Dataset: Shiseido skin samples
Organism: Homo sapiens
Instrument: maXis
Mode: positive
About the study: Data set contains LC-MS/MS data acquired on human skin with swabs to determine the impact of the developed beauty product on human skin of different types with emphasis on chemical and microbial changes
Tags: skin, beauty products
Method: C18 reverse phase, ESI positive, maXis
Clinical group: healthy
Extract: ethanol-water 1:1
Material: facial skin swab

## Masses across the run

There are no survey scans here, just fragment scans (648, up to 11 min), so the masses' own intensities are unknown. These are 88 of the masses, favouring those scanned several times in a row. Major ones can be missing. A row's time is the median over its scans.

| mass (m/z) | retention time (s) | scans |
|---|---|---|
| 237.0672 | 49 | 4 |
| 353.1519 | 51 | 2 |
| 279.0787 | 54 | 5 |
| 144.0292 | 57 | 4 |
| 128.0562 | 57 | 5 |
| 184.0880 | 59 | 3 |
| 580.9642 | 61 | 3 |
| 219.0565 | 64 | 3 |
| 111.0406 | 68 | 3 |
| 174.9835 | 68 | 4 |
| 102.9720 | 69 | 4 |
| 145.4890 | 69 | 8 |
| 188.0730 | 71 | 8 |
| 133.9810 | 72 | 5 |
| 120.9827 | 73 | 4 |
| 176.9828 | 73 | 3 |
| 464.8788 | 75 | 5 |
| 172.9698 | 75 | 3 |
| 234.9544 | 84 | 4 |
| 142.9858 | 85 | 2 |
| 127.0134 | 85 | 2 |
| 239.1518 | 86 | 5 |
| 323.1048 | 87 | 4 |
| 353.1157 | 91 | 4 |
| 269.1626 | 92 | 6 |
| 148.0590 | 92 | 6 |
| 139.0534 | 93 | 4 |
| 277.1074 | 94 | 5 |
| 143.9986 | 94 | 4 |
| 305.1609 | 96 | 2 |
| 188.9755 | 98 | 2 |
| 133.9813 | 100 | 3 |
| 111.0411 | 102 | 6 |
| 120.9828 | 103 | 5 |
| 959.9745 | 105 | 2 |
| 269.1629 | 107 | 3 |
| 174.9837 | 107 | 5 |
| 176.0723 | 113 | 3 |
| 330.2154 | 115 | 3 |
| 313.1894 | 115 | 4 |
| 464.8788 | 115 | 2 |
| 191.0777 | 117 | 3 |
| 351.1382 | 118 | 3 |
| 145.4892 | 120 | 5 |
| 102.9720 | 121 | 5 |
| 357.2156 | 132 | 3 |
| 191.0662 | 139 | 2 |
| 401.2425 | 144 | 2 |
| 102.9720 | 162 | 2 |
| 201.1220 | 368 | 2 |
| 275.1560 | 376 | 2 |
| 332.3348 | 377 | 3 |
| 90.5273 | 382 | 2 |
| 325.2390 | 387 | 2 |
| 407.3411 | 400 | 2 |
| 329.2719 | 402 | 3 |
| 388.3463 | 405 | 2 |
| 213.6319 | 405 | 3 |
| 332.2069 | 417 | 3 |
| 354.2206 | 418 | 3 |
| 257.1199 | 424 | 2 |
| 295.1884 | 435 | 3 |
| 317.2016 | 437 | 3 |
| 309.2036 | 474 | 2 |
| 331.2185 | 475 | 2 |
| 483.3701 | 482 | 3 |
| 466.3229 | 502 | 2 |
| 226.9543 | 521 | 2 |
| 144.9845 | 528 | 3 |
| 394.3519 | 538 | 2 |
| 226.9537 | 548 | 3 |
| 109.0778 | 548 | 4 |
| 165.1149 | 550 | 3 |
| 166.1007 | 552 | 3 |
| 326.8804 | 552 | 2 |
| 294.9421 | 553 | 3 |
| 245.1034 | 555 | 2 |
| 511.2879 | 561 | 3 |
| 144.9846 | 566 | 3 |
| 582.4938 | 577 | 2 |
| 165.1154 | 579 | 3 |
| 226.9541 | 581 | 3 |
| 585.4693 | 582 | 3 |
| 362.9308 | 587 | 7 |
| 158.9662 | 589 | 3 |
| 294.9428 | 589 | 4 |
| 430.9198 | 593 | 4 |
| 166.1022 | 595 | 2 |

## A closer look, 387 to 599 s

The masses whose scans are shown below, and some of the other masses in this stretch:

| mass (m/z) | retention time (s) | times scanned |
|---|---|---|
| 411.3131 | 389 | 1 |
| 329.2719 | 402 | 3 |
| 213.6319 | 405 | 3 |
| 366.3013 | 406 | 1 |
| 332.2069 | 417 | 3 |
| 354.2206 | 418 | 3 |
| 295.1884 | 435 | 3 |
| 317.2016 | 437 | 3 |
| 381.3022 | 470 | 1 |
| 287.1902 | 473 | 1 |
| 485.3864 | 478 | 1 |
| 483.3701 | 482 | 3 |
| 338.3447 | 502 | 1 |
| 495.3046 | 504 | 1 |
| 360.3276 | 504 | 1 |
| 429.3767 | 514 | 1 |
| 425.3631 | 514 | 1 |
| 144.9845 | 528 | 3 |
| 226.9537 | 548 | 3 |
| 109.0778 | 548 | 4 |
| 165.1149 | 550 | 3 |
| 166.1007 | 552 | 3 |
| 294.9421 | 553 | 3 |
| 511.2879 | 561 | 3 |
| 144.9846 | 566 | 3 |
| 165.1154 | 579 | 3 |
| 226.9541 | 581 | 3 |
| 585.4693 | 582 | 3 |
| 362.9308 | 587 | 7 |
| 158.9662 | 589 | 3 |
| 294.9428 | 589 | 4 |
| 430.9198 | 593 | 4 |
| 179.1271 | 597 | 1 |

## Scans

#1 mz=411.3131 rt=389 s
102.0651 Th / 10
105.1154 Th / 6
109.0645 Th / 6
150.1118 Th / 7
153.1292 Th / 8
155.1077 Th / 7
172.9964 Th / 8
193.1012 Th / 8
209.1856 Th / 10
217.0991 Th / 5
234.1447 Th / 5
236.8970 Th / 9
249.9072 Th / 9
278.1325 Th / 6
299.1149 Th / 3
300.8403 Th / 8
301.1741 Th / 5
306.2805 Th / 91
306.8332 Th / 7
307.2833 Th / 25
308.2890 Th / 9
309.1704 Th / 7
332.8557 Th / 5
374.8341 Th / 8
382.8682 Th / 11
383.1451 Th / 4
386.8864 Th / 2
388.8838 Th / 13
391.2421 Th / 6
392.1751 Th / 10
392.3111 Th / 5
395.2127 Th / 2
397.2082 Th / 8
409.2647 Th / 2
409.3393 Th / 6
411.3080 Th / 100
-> Fragments with one fitting formula: 153.1292 C10H17O+, 150.1118 C6H16NO3+, 105.1154 C3H13N4+.

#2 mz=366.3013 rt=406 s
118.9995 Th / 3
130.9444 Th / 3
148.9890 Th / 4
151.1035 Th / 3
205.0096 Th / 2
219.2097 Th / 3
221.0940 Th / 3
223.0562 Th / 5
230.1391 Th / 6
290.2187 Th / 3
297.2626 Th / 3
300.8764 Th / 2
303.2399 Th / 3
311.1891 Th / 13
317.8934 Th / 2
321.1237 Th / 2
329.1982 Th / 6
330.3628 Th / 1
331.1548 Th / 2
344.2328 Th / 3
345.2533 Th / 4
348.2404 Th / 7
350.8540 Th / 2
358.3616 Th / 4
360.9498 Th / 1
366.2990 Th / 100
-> Best ion formula, uncertain: C20H41NNaO3+. Another ion of the same compound would help confirm this.

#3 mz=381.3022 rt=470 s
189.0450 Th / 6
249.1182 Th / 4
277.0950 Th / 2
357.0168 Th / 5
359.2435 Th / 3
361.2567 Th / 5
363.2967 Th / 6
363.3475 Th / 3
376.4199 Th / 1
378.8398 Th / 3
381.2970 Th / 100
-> Best ion formula, uncertain: C21H42NaO4+. Another ion of the same compound would help confirm this.

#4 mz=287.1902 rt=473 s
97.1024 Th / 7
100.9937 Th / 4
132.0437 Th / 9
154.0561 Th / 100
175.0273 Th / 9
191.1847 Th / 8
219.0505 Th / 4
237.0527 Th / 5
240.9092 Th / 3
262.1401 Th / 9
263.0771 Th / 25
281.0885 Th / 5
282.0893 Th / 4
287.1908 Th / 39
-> Ranked ion formulas (unconfirmed): C13H27N4OS+ 0.08. Fragments with one fitting formula: 97.1024 C7H13+.

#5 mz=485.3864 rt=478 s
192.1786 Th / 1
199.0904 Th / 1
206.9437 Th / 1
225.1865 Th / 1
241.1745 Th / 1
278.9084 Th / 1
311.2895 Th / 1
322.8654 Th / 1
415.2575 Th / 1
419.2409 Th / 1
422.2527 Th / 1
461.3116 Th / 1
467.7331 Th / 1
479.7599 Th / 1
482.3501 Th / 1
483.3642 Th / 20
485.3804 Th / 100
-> Best ion formula, uncertain: C26H54NaO6+. Another ion of the same compound would help confirm this.

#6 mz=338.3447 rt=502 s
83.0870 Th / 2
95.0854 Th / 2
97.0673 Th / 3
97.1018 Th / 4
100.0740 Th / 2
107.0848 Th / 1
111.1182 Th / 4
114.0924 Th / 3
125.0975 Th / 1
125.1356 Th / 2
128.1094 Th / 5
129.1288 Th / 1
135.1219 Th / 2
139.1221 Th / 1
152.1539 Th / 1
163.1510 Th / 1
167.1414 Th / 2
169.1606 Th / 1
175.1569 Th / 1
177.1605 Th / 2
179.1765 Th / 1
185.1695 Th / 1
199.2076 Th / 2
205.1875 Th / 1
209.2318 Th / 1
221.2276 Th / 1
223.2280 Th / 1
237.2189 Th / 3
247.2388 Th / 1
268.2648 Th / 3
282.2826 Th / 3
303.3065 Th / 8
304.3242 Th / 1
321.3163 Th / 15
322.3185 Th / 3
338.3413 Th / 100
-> Likely the lipid FA 22:1 amide (C22H43NO, [M+H]+). Estimated probability 0.75.
Assigned peaks: 83.0870 C6H11+; 95.0854 C7H11+; 97.1018 C7H13+; 100.0740 C5H10NO+; 107.0848 C8H11+; 111.1182 C8H15+; 114.0924 C6H12NO+; 125.0975 C8H13O+; 129.1288 C8H17O+; 167.1414 C11H19O+; 169.1606 C11H21O+; 199.2076 C13H27O+; 221.2276 C16H29+; 237.2189 C16H29O+; 268.2648 C17H34NO+ (loss of C5H10); 282.2826 C18H36NO+ (loss of C4H8); 303.3065 C22H39+ (loss of H2O + NH3); 321.3163 C22H41O+ (loss of NH3); 338.3413 precursor

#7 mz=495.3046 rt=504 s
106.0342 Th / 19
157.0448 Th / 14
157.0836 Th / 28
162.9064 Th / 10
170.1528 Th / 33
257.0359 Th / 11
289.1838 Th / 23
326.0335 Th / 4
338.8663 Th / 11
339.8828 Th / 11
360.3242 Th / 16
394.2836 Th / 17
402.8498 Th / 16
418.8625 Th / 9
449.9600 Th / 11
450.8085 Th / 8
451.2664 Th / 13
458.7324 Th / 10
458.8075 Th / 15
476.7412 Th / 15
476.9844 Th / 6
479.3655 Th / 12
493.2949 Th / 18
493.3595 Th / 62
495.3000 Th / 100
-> Best ion formula, uncertain: C29H45NaO3P+. Another ion of the same compound would help confirm this. Some main peaks are unassigned, so the spectrum may be mixed.

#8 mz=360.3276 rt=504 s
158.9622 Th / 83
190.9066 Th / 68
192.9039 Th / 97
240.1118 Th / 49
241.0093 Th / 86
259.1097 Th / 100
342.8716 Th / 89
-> Appears at about the same time as scan 6, and together they fit one molecule, C22H43NO, as [M+H]+ there and [M+Na]+ here. That would make the ion C22H43NNaO+.

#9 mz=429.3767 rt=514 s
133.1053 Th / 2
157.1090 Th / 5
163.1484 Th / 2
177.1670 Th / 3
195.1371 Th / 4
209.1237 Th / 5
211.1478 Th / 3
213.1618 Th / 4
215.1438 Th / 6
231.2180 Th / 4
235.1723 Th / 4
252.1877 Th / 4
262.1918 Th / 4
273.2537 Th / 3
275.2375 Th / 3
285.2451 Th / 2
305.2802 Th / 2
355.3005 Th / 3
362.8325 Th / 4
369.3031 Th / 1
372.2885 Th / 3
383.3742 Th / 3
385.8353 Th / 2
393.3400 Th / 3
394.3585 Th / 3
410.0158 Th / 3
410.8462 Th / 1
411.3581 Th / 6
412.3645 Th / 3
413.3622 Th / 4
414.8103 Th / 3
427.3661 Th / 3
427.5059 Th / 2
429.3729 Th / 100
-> Best ion formula, uncertain: C29H49O2+. A better scan would help confirm this.

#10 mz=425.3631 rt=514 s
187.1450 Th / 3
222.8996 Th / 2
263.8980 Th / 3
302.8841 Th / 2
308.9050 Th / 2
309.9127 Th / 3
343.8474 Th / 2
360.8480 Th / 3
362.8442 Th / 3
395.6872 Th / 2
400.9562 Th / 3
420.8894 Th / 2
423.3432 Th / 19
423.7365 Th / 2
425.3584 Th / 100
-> Best ion formula, uncertain: C24H50NaO4+. Another ion of the same compound would help confirm this.

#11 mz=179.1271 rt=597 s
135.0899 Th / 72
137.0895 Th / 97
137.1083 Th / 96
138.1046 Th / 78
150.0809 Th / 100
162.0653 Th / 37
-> Best ion formula, uncertain: C9H15N4+. Another ion of the same compound would help confirm this. Estimated probability 0.56.
Assigned peaks: 135.0899 C8H11N2+ (loss of CH4N2); 137.1083 C8H13N2+ (loss of CH2N2); 138.1046 C7H12N3+ (loss of C2H3N)

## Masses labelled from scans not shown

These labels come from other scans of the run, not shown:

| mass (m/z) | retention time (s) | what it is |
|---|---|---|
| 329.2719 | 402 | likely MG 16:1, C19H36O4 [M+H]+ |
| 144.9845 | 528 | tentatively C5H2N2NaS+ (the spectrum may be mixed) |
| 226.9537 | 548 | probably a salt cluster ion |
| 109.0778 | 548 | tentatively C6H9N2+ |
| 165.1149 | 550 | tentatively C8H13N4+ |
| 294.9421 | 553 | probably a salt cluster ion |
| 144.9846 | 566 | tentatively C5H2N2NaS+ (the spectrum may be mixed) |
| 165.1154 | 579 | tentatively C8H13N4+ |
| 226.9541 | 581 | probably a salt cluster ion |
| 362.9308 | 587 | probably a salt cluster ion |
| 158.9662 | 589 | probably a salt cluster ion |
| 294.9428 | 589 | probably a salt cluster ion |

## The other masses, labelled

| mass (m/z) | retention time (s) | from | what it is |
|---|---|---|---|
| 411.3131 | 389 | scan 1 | no label |
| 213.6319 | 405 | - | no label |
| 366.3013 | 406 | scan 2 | tentatively C20H41NNaO3+ |
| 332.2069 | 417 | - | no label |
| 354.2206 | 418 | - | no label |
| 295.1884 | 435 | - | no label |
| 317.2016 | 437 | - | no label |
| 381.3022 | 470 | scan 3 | tentatively C21H42NaO4+ |
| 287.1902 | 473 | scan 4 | no label |
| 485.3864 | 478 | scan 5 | tentatively C26H54NaO6+ |
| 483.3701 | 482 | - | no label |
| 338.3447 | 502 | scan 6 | likely FA 22:1 amide, C22H43NO [M+H]+, usually a lab contaminant |
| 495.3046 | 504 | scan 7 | tentatively C29H45NaO3P+ (the spectrum may be mixed) |
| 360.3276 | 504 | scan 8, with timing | probably [M+Na]+ of the molecule that gives 338.3447 (likely FA 22:1 amide), usually a lab contaminant |
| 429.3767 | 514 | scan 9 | tentatively C29H49O2+ |
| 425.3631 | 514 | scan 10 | tentatively C24H50NaO4+ |
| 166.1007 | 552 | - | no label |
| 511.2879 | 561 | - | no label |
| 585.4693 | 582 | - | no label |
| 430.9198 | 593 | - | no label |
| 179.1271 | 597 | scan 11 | tentatively C9H15N4+ |

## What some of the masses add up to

- At 502 s, 2 masses probably come from one molecule, likely FA 22:1 amide (C22H43NO), usually a lab contaminant: 338.3447 [M+H]+ and 360.3276 [M+Na]+.